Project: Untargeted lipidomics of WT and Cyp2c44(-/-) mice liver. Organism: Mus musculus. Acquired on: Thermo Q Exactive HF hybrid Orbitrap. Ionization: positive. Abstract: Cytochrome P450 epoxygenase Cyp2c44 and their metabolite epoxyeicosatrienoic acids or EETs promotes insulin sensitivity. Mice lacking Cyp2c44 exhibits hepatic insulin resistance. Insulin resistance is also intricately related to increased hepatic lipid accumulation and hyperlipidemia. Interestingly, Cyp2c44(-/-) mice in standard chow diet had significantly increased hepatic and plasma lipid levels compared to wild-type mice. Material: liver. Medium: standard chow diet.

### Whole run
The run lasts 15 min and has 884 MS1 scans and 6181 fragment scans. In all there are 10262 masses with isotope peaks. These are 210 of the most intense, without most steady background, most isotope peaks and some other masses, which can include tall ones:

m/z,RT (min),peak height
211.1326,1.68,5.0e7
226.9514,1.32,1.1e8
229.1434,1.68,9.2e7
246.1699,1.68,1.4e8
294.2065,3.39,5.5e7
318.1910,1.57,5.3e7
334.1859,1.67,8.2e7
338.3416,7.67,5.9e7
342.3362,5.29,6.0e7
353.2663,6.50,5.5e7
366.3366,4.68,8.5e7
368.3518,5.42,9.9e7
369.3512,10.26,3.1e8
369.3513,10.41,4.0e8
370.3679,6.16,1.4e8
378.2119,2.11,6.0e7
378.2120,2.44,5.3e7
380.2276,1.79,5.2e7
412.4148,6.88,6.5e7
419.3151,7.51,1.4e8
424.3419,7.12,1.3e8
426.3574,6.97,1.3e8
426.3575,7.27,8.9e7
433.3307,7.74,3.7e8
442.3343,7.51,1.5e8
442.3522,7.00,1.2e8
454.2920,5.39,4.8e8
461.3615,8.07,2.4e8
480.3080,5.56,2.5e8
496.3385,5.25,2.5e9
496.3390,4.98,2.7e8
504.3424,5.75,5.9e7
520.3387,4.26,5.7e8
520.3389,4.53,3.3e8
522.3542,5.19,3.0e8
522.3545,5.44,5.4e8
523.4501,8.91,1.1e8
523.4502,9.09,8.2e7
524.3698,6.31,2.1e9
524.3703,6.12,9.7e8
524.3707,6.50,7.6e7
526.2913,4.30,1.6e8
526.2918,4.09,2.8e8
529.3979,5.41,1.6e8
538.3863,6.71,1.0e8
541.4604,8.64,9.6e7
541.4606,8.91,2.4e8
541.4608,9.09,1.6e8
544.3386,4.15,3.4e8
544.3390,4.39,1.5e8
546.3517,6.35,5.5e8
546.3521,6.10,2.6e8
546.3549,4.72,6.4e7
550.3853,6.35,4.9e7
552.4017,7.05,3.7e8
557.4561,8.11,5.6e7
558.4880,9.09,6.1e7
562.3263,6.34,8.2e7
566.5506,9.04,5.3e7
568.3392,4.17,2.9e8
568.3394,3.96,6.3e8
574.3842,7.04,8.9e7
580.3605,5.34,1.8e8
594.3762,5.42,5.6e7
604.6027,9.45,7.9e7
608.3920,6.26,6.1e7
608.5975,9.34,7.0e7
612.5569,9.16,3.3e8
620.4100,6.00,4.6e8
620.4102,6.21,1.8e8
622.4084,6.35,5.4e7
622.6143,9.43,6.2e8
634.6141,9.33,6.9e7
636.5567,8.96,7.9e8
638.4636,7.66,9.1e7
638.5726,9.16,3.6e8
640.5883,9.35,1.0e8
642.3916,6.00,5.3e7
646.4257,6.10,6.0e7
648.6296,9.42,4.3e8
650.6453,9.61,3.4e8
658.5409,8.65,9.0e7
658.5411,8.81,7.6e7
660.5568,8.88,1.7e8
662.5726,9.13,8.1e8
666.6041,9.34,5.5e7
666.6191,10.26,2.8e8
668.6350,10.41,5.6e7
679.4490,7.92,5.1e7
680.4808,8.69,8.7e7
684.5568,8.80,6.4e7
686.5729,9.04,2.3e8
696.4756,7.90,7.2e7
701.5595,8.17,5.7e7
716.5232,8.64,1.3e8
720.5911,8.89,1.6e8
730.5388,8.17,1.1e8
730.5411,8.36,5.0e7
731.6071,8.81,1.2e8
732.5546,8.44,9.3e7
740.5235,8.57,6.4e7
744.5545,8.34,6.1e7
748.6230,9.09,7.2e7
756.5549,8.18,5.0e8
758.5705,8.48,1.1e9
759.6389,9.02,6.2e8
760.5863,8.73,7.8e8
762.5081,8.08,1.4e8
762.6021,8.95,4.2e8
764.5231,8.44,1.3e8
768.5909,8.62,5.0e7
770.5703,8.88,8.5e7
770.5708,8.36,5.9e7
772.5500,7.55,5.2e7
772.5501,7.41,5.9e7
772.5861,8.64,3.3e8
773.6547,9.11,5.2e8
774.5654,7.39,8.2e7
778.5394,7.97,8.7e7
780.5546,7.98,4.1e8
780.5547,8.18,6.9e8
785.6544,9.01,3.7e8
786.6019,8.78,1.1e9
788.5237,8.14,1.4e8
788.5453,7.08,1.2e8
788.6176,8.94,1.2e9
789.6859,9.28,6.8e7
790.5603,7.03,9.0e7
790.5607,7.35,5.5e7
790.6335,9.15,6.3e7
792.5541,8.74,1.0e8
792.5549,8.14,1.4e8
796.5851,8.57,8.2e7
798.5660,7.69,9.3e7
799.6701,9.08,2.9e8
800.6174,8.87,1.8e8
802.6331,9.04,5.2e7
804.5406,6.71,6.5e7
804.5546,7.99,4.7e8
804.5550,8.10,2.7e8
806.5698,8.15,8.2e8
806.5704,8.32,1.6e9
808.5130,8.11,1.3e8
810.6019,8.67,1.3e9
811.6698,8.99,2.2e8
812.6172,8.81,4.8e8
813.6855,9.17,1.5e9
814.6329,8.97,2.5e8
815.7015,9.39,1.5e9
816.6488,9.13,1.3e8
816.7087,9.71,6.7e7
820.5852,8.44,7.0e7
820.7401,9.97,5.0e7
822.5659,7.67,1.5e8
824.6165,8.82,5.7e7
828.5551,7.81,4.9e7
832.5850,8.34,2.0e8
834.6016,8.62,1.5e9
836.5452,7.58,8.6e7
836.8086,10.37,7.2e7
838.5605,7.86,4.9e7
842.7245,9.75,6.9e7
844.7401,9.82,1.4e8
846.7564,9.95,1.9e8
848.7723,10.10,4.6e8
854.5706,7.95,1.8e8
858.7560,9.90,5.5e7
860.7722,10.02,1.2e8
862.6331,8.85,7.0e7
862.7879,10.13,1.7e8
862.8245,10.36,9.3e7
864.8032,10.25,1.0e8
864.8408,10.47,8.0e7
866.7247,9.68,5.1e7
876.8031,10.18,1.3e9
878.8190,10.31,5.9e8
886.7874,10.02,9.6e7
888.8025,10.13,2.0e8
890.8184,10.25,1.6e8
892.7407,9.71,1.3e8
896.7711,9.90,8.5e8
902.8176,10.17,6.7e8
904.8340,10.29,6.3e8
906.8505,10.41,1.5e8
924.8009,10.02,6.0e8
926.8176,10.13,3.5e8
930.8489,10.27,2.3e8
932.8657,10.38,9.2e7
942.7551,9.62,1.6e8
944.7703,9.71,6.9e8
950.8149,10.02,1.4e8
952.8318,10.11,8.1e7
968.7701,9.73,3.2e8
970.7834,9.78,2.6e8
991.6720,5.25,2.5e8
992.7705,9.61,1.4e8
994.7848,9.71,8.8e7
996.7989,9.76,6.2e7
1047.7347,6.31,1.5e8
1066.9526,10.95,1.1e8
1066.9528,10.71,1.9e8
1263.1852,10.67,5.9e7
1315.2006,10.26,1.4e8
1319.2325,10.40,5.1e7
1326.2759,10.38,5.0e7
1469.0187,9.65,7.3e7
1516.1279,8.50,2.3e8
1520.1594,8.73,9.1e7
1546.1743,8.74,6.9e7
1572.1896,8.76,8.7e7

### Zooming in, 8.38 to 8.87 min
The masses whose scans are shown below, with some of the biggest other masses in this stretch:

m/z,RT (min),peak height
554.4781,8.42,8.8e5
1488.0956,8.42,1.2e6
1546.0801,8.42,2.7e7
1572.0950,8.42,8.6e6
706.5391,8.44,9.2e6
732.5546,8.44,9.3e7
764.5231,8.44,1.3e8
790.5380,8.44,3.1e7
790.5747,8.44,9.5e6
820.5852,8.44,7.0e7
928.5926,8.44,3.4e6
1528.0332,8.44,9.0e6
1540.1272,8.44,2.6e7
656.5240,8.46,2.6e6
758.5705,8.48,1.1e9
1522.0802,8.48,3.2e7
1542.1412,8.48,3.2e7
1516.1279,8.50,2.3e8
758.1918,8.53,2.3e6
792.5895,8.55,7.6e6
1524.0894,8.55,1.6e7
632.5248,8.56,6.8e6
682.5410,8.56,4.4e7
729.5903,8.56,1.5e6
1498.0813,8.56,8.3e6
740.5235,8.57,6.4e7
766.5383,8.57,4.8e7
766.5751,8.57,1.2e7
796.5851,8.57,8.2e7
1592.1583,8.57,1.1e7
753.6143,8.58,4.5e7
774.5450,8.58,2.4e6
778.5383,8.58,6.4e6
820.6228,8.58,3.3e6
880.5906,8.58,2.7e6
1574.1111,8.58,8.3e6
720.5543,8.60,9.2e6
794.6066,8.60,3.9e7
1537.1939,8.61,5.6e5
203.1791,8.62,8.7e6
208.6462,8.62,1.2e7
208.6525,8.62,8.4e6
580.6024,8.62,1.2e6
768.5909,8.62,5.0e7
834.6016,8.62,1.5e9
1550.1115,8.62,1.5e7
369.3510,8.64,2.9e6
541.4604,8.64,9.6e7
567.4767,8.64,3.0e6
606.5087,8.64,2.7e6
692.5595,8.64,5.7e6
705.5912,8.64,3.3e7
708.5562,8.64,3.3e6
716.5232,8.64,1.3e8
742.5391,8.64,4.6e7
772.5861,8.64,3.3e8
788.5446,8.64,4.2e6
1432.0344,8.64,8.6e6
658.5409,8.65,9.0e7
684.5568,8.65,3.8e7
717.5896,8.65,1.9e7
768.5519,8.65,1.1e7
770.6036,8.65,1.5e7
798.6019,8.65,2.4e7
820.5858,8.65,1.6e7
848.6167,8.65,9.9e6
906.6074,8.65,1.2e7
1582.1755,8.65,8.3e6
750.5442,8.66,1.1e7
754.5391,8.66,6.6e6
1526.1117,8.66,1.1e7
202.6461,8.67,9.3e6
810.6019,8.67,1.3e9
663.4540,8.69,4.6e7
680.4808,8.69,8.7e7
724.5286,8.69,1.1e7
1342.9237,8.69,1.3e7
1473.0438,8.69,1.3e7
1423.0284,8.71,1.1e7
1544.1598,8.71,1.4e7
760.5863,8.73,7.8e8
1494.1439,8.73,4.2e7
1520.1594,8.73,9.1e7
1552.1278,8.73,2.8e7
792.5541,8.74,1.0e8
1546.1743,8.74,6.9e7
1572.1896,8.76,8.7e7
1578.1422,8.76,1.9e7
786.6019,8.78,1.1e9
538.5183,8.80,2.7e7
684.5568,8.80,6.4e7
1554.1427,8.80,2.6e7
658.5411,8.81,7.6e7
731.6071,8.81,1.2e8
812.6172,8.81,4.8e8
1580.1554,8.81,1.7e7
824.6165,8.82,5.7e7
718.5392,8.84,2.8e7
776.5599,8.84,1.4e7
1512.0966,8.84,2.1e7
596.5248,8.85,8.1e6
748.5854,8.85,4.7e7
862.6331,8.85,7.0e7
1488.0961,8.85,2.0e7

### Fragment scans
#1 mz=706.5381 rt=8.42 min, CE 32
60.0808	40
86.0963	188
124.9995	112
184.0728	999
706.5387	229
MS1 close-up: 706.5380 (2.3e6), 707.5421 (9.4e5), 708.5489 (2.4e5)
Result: Fragments are those of a phosphatidylcholine. Mass fits PC 30:0, C38H76NO8P, as [M+H]+. Only the total of carbons and double bonds is known.
Peak assignments: 706.5387 = C38H77NO8P+ (precursor); 184.0728 = C5H15NO4P+; 124.9995 = C2H6O4P+; 86.0963 = C5H12N+; 60.0808 = C3H10N+

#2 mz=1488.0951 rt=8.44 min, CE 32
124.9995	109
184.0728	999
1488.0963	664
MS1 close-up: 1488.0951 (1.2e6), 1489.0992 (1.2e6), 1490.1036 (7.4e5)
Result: Tentative composition C82H157N2O16P2+.
Peak assignments: 1488.0963 = C82H157N2O16P2+ (precursor); 184.0728 = C5H15NO4P+; 124.9995 = C2H6O4P+

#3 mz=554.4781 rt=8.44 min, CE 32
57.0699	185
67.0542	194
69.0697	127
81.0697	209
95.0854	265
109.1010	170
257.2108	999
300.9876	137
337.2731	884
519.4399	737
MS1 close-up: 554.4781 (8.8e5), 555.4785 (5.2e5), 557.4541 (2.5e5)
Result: [M+NH4]+ of DG 12:0_18:2, C33H60O5 (rule-based lipid annotation).
Peak assignments: 519.4399 = C33H59O4+ (loss of H2O + NH3); 337.2731 = C21H37O3+; 257.2108 = C15H29O3+; 109.1010 = C8H13+; 95.0854 = C7H11+; 81.0697 = C6H9+; 69.0697 = C5H9+; 67.0542 = C5H7+; 57.0699 = C4H9+

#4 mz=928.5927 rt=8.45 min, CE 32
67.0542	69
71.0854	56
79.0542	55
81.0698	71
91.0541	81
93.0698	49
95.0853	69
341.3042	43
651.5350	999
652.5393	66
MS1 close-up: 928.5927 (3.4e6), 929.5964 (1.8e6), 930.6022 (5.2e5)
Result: Level 3: PI 40:6 | C49H83O13P | [M+NH4]+. Sum composition; the individual chains are not resolved.
Peak assignments: 341.3042 = C21H41O3+; 95.0853 = C7H11+; 93.0698 = C7H9+; 91.0541 = C7H7+; 81.0698 = C6H9+; 79.0542 = C6H7+; 71.0854 = C5H11+; 67.0542 = C5H7+

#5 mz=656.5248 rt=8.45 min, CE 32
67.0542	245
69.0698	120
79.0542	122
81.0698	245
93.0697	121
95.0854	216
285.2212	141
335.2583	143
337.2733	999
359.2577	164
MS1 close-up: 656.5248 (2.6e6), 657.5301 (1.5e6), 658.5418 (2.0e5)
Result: diacylglycerol; DG 18:2_20:5; C41H66O5; [M+NH4]+.
Peak assignments: 359.2577 = C23H35O3+; 337.2733 = C21H37O3+; 335.2583 = C21H35O3+; 285.2212 = C20H29O+; 95.0854 = C7H11+; 93.0697 = C7H9+; 81.0698 = C6H9+; 79.0542 = C6H7+; 69.0698 = C5H9+; 67.0542 = C5H7+

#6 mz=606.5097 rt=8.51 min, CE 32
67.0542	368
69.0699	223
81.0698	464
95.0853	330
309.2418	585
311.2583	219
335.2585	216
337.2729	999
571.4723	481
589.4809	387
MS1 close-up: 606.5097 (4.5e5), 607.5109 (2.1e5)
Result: Lipid: DG 34:4 (C37H64O5, [M+NH4]+).
Peak assignments: 589.4809 = C37H65O5+ (loss of NH3); 571.4723 = C37H63O4+ (loss of H2O + NH3); 337.2729 = C21H37O3+; 335.2585 = C21H35O3+; 311.2583 = C19H35O3+; 309.2418 = C19H33O3+; 95.0853 = C7H11+; 81.0698 = C6H9+; 69.0699 = C5H9+; 67.0542 = C5H7+

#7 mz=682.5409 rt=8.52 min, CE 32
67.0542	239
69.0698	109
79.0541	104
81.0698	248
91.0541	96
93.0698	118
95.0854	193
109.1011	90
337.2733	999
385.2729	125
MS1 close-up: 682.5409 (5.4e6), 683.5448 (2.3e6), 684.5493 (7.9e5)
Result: Lipid: DG 18:2_22:6 (C43H68O5, [M+NH4]+).
Peak assignments: 385.2729 = C25H37O3+; 337.2733 = C21H37O3+; 109.1011 = C8H13+; 95.0854 = C7H11+; 93.0698 = C7H9+; 91.0541 = C7H7+; 81.0698 = C6H9+; 79.0541 = C6H7+; 69.0698 = C5H9+; 67.0542 = C5H7+

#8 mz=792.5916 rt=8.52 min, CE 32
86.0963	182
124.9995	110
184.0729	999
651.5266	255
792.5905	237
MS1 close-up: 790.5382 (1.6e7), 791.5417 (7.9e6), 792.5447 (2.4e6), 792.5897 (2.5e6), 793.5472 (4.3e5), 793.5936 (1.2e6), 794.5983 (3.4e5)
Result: [M+H]+ of PC O-38:6, C46H82NO7P (rule-based lipid annotation).
Peak assignments: 792.5905 = C46H83NO7P+ (precursor); 184.0729 = C5H15NO4P+; 124.9995 = C2H6O4P+; 86.0963 = C5H12N+

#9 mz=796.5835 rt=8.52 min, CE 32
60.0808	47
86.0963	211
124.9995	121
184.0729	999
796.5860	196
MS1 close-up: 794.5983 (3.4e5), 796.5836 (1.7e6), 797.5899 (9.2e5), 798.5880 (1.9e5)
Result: Ion formula C45H83NO8P+; adduct and structure open. Confidence 0.94. Class: Glycerophospholipids.
Peak assignments: 796.5860 = C45H83NO8P+ (precursor); 184.0729 = C5H15NO4P+; 124.9995 = C2H6O4P+; 86.0963 = C5H12N+; 60.0808 = C3H10N+

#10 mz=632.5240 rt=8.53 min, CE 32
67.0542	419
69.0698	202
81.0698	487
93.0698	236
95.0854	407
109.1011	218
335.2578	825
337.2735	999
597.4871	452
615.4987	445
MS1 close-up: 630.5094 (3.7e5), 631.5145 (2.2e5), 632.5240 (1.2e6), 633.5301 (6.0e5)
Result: diacylglycerol; DG 18:2_18:3; C39H66O5; [M+NH4]+.
Peak assignments: 615.4987 = C39H67O5+ (loss of NH3); 597.4871 = C39H65O4+ (loss of H2O + NH3); 337.2735 = C21H37O3+; 335.2578 = C21H35O3+; 109.1011 = C8H13+; 95.0854 = C7H11+; 93.0698 = C7H9+; 81.0698 = C6H9+; 69.0698 = C5H9+; 67.0542 = C5H7+

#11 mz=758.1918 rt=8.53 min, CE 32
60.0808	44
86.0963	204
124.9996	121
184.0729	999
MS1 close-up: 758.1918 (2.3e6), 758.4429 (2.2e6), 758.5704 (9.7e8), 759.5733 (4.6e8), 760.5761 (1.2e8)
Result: Low-mass fragments fit 86.0963 C5H12N+. Formula candidates: C28H41NO21P+, score 0.35; C46H33NO8P+, score 0.23. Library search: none. The spectrum may be mixed.

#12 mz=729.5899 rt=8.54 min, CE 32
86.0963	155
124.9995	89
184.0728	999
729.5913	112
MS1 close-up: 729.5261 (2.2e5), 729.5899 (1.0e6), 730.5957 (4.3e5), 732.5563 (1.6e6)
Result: SM 36:2;O2, C41H81N2O6P, [M+H]+; sphingomyelin by its class-specific fragments. Only the total of carbons and double bonds is known.
Peak assignments: 729.5913 = C41H82N2O6P+ (precursor); 184.0728 = C5H15NO4P+; 124.9995 = C2H6O4P+; 86.0963 = C5H12N+

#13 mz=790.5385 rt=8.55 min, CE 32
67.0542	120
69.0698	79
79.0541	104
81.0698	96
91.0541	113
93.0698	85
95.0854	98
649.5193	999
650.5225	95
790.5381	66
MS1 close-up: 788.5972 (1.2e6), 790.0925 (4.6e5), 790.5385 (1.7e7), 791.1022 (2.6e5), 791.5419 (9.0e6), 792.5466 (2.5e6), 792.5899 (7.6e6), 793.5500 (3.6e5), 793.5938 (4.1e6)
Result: Fragments are those of a phosphatidylethanolamine. Mass fits PE 40:7, C45H76NO8P, as [M+H]+.
Peak assignments: 790.5381 = C45H77NO8P+ (precursor); 649.5193 = C43H69O4+; 95.0854 = C7H11+; 93.0698 = C7H9+; 91.0541 = C7H7+; 81.0698 = C6H9+; 79.0541 = C6H7+; 69.0698 = C5H9+; 67.0542 = C5H7+

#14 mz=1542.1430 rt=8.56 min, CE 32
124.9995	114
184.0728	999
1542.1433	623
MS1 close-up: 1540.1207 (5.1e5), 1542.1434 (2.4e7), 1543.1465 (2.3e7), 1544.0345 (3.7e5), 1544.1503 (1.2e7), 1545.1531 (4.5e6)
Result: Likely the lipid PC 34:1 (C42H82NO8P, [2M+Na]+). Another ion of the same compound would help confirm this. Confidence 0.86.

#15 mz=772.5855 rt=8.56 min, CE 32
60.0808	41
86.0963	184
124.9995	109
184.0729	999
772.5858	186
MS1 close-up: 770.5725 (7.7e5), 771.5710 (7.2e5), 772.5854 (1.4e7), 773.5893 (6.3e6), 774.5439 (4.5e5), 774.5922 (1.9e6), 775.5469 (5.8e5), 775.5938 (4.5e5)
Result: Ion formula C43H83NO8P+; adduct and structure open. Confidence 0.99. Class: Glycerophospholipids.
Peak assignments: 772.5858 = C43H83NO8P+ (precursor); 184.0729 = C5H15NO4P+; 124.9995 = C2H6O4P+; 86.0963 = C5H12N+; 60.0808 = C3H10N+

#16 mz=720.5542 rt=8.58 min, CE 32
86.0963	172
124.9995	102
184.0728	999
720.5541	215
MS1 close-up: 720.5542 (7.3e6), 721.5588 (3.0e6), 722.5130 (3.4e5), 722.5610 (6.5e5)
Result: [M+H]+ of PC 31:0, C39H78NO8P (rule-based lipid annotation).
Peak assignments: 720.5541 = C39H79NO8P+ (precursor); 184.0728 = C5H15NO4P+; 124.9995 = C2H6O4P+; 86.0963 = C5H12N+

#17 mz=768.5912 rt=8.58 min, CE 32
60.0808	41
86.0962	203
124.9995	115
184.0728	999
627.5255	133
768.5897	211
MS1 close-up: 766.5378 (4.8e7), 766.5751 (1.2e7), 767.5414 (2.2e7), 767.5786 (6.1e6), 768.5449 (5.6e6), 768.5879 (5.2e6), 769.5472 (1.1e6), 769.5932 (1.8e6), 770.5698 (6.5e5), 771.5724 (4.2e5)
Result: Ion formula C44H83NO7P+; adduct and structure open. Confidence 0.96. Class: Glycerophospholipids.
Peak assignments: 768.5897 = C44H83NO7P+ (precursor); 184.0728 = C5H15NO4P+; 124.9995 = C2H6O4P+; 86.0962 = C5H12N+; 60.0808 = C3H10N+

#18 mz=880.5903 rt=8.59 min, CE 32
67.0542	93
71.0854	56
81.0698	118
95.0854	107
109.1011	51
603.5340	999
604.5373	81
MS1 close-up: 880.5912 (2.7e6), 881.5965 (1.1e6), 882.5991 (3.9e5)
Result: Lipid: PI 36:2 (C45H83O13P, [M+NH4]+).
Peak assignments: 603.5340 = C39H71O4+; 109.1011 = C8H13+; 95.0854 = C7H11+; 81.0698 = C6H9+; 71.0854 = C5H11+; 67.0542 = C5H7+

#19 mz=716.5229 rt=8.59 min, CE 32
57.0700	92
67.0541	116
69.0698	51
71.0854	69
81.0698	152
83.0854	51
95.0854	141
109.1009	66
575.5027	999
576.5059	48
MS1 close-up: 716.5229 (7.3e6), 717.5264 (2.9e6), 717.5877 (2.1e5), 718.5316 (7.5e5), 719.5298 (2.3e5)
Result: [M+H]+ of PE 34:2, C39H74NO8P (rule-based lipid annotation). Sum composition; the individual chains are not resolved.
Peak assignments: 575.5027 = C37H67O4+; 109.1009 = C8H13+; 95.0854 = C7H11+; 83.0854 = C6H11+; 81.0698 = C6H9+; 71.0854 = C5H11+; 69.0698 = C5H9+; 67.0541 = C5H7+; 57.0700 = C4H9+

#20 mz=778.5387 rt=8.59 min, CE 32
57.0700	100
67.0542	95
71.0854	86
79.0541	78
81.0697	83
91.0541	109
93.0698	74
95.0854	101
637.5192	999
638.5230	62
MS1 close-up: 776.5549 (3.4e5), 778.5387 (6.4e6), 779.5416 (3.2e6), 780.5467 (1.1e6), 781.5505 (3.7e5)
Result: PE 39:6, C44H76NO8P, [M+H]+; phosphatidylethanolamine by its class-specific fragments.
Peak assignments: 637.5192 = C42H69O4+; 95.0854 = C7H11+; 93.0698 = C7H9+; 91.0541 = C7H7+; 81.0697 = C6H9+; 79.0541 = C6H7+; 71.0854 = C5H11+; 67.0542 = C5H7+; 57.0700 = C4H9+

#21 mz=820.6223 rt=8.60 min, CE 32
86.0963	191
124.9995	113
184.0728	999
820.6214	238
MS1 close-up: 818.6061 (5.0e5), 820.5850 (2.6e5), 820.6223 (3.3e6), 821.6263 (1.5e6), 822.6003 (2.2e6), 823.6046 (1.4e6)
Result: ether phosphatidylcholine; PC O-40:6; C48H86NO7P; [M+H]+. Only the total of carbons and double bonds is known.
Peak assignments: 820.6214 = C48H87NO7P+ (precursor); 184.0728 = C5H15NO4P+; 124.9995 = C2H6O4P+; 86.0963 = C5H12N+

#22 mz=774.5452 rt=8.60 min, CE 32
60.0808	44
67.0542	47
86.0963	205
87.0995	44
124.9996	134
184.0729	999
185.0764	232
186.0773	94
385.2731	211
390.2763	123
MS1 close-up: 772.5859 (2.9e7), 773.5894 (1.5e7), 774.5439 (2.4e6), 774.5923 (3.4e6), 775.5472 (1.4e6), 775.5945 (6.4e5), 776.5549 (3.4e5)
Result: Ion formula C45H77NO7P+; adduct and structure open. Confidence 0.99. Class: Glycerophospholipids.
Peak assignments: 184.0729 = C5H15NO4P+; 124.9996 = C2H6O4P+; 86.0963 = C5H12N+; 67.0542 = C5H7+; 60.0808 = C3H10N+

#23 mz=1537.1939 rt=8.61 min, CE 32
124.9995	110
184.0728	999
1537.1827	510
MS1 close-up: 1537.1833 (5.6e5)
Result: Likely the lipid PC 34:1 (C42H82NO8P, [2M+NH4]+). Another ion of the same compound would help confirm this. Confidence 0.87.
Peak assignments: 1537.1827 = C84H168N3O16P2+ (precursor); 184.0728 = C5H15NO4P+; 124.9995 = C2H6O4P+

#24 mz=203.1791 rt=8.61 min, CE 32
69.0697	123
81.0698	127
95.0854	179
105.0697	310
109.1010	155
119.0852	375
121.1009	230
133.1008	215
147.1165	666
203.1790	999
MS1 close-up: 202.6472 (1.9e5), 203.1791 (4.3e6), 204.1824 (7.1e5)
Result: Ion formula C15H23+; adduct and structure open. May be an in-source fragment. Confidence 1.00.
Peak assignments: 203.1790 = C15H23+ (precursor); 147.1165 = C11H15+ (loss of C4H8); 133.1008 = C10H13+ (loss of C5H10); 119.0852 = C9H11+ (loss of C6H12); 109.1010 = C8H13+ (loss of C7H10); 105.0697 = C8H9+ (loss of C7H14); 95.0854 = C7H11+; 81.0698 = C6H9+; 69.0697 = C5H9+

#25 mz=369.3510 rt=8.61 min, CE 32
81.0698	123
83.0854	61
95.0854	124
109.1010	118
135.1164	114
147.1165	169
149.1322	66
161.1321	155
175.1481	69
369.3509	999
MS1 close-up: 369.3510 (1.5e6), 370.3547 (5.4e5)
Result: Ion formula C27H45+; adduct and structure open. Confidence 1.00. Class: Steroids and steroid derivatives.
Peak assignments: 369.3509 = C27H45+ (precursor); 175.1481 = C13H19+; 161.1321 = C12H17+; 149.1322 = C11H17+; 147.1165 = C11H15+; 135.1164 = C10H15+; 109.1010 = C8H13+; 95.0854 = C7H11+; 83.0854 = C6H11+; 81.0698 = C6H9+

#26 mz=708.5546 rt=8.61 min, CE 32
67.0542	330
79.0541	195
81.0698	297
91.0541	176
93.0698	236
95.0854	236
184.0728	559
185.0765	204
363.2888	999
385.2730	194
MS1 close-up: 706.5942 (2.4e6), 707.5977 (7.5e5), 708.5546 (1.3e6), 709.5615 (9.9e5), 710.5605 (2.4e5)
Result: Precursor ion composition C45H74NO5+; no structure assigned.
Peak assignments: 385.2730 = C25H37O3+; 363.2888 = C23H39O3+; 95.0854 = C7H11+; 93.0698 = C7H9+; 91.0541 = C7H7+; 81.0698 = C6H9+; 79.0541 = C6H7+; 67.0542 = C5H7+

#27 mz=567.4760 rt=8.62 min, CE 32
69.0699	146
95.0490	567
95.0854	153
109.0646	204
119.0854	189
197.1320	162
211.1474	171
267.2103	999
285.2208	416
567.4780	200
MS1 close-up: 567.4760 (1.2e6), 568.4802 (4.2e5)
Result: Formula candidates: C38H63O3+, score 0.85. Top candidate: [M+H]+ of C38H62O3. Assuming C38H63O3+: peaks explained: 285.2208 C20H29O+, 267.2103 C20H27+, 211.1474 C16H19+, 197.1320 C15H17+, 119.0854 C9H11+, 109.0646 C7H9O+, 95.0854 C7H11+, 95.0490 C6H7O+, 69.0699 C5H9+. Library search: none.

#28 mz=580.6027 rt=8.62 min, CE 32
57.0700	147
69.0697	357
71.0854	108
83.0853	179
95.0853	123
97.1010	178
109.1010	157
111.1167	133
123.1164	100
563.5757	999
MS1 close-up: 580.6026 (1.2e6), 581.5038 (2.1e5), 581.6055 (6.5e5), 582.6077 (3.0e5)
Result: Ion formula C38H78NO2+; adduct and structure open. Confidence 0.99.
Peak assignments: 563.5757 = C38H75O2+ (loss of NH3); 111.1167 = C8H15+; 109.1010 = C8H13+; 97.1010 = C7H13+; 95.0853 = C7H11+; 83.0853 = C6H11+; 71.0854 = C5H11+; 69.0697 = C5H9+; 57.0700 = C4H9+

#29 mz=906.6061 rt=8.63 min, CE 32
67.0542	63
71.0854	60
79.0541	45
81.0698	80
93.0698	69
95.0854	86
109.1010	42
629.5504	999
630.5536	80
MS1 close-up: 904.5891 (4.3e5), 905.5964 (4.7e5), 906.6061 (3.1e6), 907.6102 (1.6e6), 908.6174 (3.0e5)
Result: Level 3: PI 38:3 | C47H85O13P | [M+NH4]+.
Peak assignments: 629.5504 = C41H73O4+; 109.1010 = C8H13+; 95.0854 = C7H11+; 93.0698 = C7H9+; 81.0698 = C6H9+; 79.0541 = C6H7+; 71.0854 = C5H11+; 67.0542 = C5H7+

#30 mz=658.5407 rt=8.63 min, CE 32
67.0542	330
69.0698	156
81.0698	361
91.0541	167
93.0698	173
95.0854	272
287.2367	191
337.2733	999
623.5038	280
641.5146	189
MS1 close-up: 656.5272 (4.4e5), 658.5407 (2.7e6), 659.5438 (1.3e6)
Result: Lipid: DG 18:2_20:4 (C41H68O5, [M+NH4]+). Chain lengths come from the fragments; sn-positions and double-bond positions are open.
Peak assignments: 641.5146 = C41H69O5+ (loss of NH3); 623.5038 = C41H67O4+ (loss of H2O + NH3); 337.2733 = C21H37O3+; 287.2367 = C20H31O+; 95.0854 = C7H11+; 93.0698 = C7H9+; 91.0541 = C7H7+; 81.0698 = C6H9+; 69.0698 = C5H9+; 67.0542 = C5H7+

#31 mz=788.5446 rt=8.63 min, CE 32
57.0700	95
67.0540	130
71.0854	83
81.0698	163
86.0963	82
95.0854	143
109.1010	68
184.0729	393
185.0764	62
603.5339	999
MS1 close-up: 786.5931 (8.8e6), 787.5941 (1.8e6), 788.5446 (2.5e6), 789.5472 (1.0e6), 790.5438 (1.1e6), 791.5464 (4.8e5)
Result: Fragments are those of a phosphatidylserine. Mass fits PS 36:2, C42H78NO10P, as [M+H]+.
Peak assignments: 603.5339 = C39H71O4+; 109.1010 = C8H13+; 95.0854 = C7H11+; 81.0698 = C6H9+; 71.0854 = C5H11+; 67.0540 = C5H7+; 57.0700 = C4H9+

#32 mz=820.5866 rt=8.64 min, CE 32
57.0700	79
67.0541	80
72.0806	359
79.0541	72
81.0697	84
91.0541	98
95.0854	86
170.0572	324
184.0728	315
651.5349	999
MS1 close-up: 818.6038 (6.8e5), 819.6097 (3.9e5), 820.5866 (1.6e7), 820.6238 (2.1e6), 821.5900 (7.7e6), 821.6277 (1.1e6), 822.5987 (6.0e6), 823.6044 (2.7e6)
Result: Tentative composition C45H84NNaO8P+.
Peak assignments: 95.0854 = C7H11+; 91.0541 = C7H7+; 81.0697 = C6H9+; 79.0541 = C6H7+; 72.0806 = C4H10N+; 67.0541 = C5H7+; 57.0700 = C4H9+

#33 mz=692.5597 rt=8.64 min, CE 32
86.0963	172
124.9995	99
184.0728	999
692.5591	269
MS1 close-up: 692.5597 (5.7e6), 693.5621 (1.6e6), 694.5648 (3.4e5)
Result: ether phosphatidylcholine; PC O-30:0; C38H78NO7P; [M+H]+.
Peak assignments: 692.5591 = C38H79NO7P+ (precursor); 184.0728 = C5H15NO4P+; 124.9995 = C2H6O4P+; 86.0963 = C5H12N+

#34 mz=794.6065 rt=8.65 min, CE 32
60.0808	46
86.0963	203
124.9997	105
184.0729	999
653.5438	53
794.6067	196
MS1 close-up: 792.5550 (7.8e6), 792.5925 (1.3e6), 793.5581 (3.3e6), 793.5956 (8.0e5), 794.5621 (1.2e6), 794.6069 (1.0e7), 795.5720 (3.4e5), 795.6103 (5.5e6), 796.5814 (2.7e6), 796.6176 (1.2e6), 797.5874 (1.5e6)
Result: ether phosphatidylcholine; PC O-38:5; C46H84NO7P; [M+H]+.
Peak assignments: 794.6067 = C46H85NO7P+ (precursor); 184.0729 = C5H15NO4P+; 124.9997 = C2H6O4P+; 86.0963 = C5H12N+; 60.0808 = C3H10N+

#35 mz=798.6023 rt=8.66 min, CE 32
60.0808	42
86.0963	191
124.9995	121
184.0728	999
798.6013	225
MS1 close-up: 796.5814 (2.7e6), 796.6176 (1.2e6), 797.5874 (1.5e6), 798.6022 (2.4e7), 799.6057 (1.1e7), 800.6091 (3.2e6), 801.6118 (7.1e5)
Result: Ion formula C45H85NO8P+; adduct and structure open. Confidence 0.99. Class: Glycerophospholipids.
Peak assignments: 798.6013 = C45H85NO8P+ (precursor); 184.0728 = C5H15NO4P+; 124.9995 = C2H6O4P+; 86.0963 = C5H12N+; 60.0808 = C3H10N+

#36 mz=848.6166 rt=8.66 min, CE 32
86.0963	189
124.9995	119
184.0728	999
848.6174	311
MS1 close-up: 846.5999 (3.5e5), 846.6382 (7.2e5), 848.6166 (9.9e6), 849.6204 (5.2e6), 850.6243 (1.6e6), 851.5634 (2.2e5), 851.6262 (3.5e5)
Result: Ion formula C49H87NO8P+; adduct and structure open. Confidence 0.99. Class: Glycerophospholipids.
Peak assignments: 848.6174 = C49H87NO8P+ (precursor); 184.0728 = C5H15NO4P+; 124.9995 = C2H6O4P+; 86.0963 = C5H12N+

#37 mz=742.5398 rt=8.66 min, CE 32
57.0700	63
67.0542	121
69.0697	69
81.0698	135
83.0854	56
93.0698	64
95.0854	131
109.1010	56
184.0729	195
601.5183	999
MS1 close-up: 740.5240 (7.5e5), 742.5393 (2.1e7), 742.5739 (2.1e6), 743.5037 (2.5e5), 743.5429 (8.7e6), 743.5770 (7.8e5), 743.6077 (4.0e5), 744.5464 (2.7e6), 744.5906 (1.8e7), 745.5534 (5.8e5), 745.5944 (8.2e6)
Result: Ion formula C41H77NO8P+; adduct and structure open. Confidence 1.00. Class: Glycerophospholipids.
Peak assignments: 601.5183 = C39H69O4+; 184.0729 = C5H15NO4P+; 109.1010 = C8H13+; 95.0854 = C7H11+; 93.0698 = C7H9+; 83.0854 = C6H11+; 81.0698 = C6H9+; 69.0697 = C5H9+; 67.0542 = C5H7+; 57.0700 = C4H9+

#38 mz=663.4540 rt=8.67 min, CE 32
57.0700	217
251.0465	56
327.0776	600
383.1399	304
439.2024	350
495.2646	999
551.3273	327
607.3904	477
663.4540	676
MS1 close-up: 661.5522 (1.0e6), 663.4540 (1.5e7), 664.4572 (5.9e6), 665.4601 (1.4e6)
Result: Ion formula C42H64O4P+; adduct and structure open. Confidence 1.00. Class: Organic phosphoric acids and derivatives.
Peak assignments: 663.4540 = C42H64O4P+ (precursor); 607.3904 = C38H56O4P+ (loss of C4H8); 551.3273 = C34H48O4P+; 495.2646 = C30H40O4P+; 439.2024 = C26H32O4P+; 383.1399 = C22H24O4P+; 327.0776 = C18H16O4P+; 251.0465 = C12H12O4P+; 57.0700 = C4H9+

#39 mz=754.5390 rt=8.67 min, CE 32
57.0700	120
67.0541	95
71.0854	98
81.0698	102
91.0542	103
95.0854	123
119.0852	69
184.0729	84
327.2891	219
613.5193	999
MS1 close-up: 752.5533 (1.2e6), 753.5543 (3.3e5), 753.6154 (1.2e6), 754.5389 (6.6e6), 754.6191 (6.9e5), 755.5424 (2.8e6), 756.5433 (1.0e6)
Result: Ion formula C42H77NO8P+; adduct and structure open. Confidence 1.00. Class: Glycerophospholipids.
Peak assignments: 613.5193 = C40H69O4+; 327.2891 = C20H39O3+; 184.0729 = C5H15NO4P+; 119.0852 = C9H11+; 95.0854 = C7H11+; 91.0542 = C7H7+; 81.0698 = C6H9+; 71.0854 = C5H11+; 67.0541 = C5H7+; 57.0700 = C4H9+

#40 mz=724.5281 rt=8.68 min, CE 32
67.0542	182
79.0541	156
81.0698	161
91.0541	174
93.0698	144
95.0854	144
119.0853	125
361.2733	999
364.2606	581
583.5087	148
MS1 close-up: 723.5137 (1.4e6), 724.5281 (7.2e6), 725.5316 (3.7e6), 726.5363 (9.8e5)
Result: Lipid PE O-36:5 (C41H74NO7P, [M+H]+); chains and positions are not fixed. Confidence 0.98.
Peak assignments: 583.5087 = C39H67O3+; 361.2733 = C23H37O3+; 119.0853 = C9H11+; 95.0854 = C7H11+; 93.0698 = C7H9+; 91.0541 = C7H7+; 81.0698 = C6H9+; 79.0541 = C6H7+; 67.0542 = C5H7+

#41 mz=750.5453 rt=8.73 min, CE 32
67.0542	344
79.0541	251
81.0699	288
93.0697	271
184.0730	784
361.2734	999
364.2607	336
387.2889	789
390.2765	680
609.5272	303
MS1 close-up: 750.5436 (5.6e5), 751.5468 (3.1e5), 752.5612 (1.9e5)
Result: Ion formula C43H77NO7P+; adduct and structure open. Confidence 1.00. Class: Glycerophospholipids.
Peak assignments: 387.2889 = C25H39O3+; 361.2734 = C23H37O3+; 184.0730 = C5H15NO4P+; 93.0697 = C7H9+; 81.0699 = C6H9+; 79.0541 = C6H7+; 67.0542 = C5H7+

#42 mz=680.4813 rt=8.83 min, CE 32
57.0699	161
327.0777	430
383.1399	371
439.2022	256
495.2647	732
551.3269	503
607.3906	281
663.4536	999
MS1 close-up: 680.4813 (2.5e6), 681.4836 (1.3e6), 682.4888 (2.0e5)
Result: Elutes with scan 38, and the two masses fit one molecule, C42H63O4P, as [M+H]+ there and [M+NH4]+ here. Tris(2,4-di-tert-butylphenyl)phosphate, CC(C)(C)c1ccc(OP(=O)(Oc2ccc(C(C)(C)C)cc2C(C)(C)C)Oc2ccc(C(C)(C)C)cc2C(C)(C)C)c(C(C)(C)C)c1 or a close isomer (C42H63O4P, [M+NH4]+). Confidence 0.91. Class: Organic phosphoric acids and derivatives.
Peak assignments: 663.4536 = C42H64O4P+ (loss of NH3); 607.3906 = C38H56O4P+ (loss of C4H11N); 551.3269 = C34H48O4P+; 495.2647 = C30H40O4P+; 439.2022 = C26H32O4P+; 383.1399 = C22H24O4P+; 327.0777 = C18H16O4P+; 57.0699 = C4H9+
Chance of each structure for C42H63O4P [M+NH4]+: Tris(2,4-di-tert-butylphenyl)phosphate, CC(C)(C)c1ccc(OP(=O)(Oc2ccc(C(C)(C)C)cc2C(C)(C)C)Oc2ccc(C(C)(C)C)cc2C(C)(C)C)c(C(C)(C)C)c1 (42%); none of these (58%)

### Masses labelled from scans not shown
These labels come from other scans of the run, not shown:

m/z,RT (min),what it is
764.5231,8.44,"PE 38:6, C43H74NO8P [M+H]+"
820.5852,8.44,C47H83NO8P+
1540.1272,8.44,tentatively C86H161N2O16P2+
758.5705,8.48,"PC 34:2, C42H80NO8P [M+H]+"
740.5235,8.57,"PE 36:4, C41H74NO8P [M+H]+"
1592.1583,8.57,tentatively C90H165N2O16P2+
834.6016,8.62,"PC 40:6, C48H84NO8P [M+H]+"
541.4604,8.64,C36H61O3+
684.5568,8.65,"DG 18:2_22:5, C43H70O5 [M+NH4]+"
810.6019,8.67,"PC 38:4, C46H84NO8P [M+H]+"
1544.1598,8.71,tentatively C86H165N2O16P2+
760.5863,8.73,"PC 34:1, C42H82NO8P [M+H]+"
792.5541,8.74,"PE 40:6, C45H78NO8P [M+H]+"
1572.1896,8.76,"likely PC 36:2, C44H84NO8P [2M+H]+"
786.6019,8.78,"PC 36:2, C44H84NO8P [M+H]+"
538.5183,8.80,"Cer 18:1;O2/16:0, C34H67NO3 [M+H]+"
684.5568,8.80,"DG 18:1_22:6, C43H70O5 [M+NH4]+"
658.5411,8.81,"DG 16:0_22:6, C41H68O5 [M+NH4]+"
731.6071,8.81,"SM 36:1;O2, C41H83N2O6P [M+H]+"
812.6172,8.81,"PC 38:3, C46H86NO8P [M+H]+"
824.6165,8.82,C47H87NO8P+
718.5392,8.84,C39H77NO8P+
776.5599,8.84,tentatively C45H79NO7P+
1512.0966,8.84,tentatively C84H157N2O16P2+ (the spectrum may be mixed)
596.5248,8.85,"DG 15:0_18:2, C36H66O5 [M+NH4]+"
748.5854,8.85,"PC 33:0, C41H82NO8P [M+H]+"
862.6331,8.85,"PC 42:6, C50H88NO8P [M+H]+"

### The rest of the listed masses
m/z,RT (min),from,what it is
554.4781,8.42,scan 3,"DG 12:0_18:2, C33H60O5 [M+NH4]+"
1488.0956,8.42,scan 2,tentatively C82H157N2O16P2+
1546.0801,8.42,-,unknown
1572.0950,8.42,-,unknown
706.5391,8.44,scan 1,"PC 30:0, C38H76NO8P [M+H]+"
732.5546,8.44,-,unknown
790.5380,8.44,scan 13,"PE 40:7, C45H76NO8P [M+H]+"
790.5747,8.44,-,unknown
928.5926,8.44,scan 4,"PI 40:6, C49H83O13P [M+NH4]+"
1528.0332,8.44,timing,probably [2M+H]+ of the molecule that gives 764.5231 (PE 38:6)
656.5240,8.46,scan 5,"DG 18:2_20:5, C41H66O5 [M+NH4]+"
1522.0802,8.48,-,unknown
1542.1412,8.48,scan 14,"likely PC 34:1, C42H82NO8P [2M+Na]+"
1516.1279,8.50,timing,probably [2M+H]+ of the molecule that gives 758.5705 (PC 34:2)
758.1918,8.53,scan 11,unknown
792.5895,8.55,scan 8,"PC O-38:6, C46H82NO7P [M+H]+"
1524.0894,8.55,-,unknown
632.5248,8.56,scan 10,"DG 18:2_18:3, C39H66O5 [M+NH4]+"
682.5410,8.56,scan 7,"DG 18:2_22:6, C43H68O5 [M+NH4]+"
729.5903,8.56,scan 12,"SM 36:2;O2, C41H81N2O6P [M+H]+"
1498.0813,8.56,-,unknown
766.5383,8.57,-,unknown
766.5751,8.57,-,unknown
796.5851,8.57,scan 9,C45H83NO8P+
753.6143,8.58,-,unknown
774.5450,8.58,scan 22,C45H77NO7P+
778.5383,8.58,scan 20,"PE 39:6, C44H76NO8P [M+H]+"
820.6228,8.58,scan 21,"PC O-40:6, C48H86NO7P [M+H]+"
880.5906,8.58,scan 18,"PI 36:2, C45H83O13P [M+NH4]+"
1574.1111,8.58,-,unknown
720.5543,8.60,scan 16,"PC 31:0, C39H78NO8P [M+H]+"
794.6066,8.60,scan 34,"PC O-38:5, C46H84NO7P [M+H]+"
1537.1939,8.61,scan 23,"likely PC 34:1, C42H82NO8P [2M+NH4]+"
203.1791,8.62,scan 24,C15H23+
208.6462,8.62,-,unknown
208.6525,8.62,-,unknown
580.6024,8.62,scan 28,C38H78NO2+
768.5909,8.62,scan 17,C44H83NO7P+
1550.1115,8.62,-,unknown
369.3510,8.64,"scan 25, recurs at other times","C27H45+ (perhaps background, or a peak's tail)"
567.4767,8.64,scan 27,unknown
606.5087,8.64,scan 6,"DG 34:4, C37H64O5 [M+NH4]+"
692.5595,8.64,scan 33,"PC O-30:0, C38H78NO7P [M+H]+"
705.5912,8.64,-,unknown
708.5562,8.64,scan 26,C45H74NO5+
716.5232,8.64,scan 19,"PE 34:2, C39H74NO8P [M+H]+"
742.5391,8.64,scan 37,C41H77NO8P+
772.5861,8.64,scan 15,C43H83NO8P+
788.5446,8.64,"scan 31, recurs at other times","PS 36:2, C42H78NO10P [M+H]+ (perhaps background, or a peak's tail)"
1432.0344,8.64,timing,probably [2M+H]+ of the molecule that gives 716.5232 (PE 34:2)
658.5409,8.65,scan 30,"DG 18:2_20:4, C41H68O5 [M+NH4]+"
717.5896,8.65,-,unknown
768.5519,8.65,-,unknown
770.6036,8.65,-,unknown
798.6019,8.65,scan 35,C45H85NO8P+
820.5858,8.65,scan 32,tentatively C45H84NNaO8P+
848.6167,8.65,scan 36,C49H87NO8P+
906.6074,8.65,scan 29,"PI 38:3, C47H85O13P [M+NH4]+"
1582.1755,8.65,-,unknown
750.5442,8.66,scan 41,C43H77NO7P+
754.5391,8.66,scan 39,C42H77NO8P+
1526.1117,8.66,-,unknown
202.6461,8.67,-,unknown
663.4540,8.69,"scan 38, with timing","probably [M+H]+ of the molecule that gives 680.4808 (Tris(2,4-di-tert-butylphenyl)phosphate or an isomer), usually a lab contaminant"
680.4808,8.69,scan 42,"Tris(2,4-di-tert-butylphenyl)phosphate or an isomer, C42H63O4P [M+NH4]+, usually a lab contaminant"
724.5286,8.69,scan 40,"PE O-36:5, C41H74NO7P [M+H]+"
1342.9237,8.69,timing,"probably [2M+NH4]+ of the molecule that gives 680.4808 (Tris(2,4-di-tert-butylphenyl)phosphate or an isomer), usually a lab contaminant"
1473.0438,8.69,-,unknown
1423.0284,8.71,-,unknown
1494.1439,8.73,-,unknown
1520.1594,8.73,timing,probably [2M+H]+ of the molecule that gives 760.5863 (PC 34:1)
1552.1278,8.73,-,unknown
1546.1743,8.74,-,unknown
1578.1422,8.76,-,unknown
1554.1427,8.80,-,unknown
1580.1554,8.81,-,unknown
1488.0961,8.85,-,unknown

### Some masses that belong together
- At 8.44 min, 2 masses probably come from one molecule, PE 38:6 (C43H74NO8P): 764.5231 [M+H]+ and 1528.0332 [2M+H]+.
- At 8.48 min, 2 masses probably come from one molecule, PC 34:2 (C42H80NO8P): 758.5705 [M+H]+ and 1516.1279 [2M+H]+.
- At 8.64 min, 2 masses probably come from one molecule, PE 34:2 (C39H74NO8P): 716.5232 [M+H]+ and 1432.0344 [2M+H]+.
- At 8.69 min, 3 masses probably come from one molecule, Tris(2,4-di-tert-butylphenyl)phosphate or an isomer (C42H63O4P), usually a lab contaminant: 680.4808 [M+NH4]+, 663.4540 [M+H]+ and 1342.9237 [2M+NH4]+.
- At 8.73 min, 2 masses probably come from one molecule, PC 34:1 (C42H82NO8P): 760.5863 [M+H]+ and 1520.1594 [2M+H]+.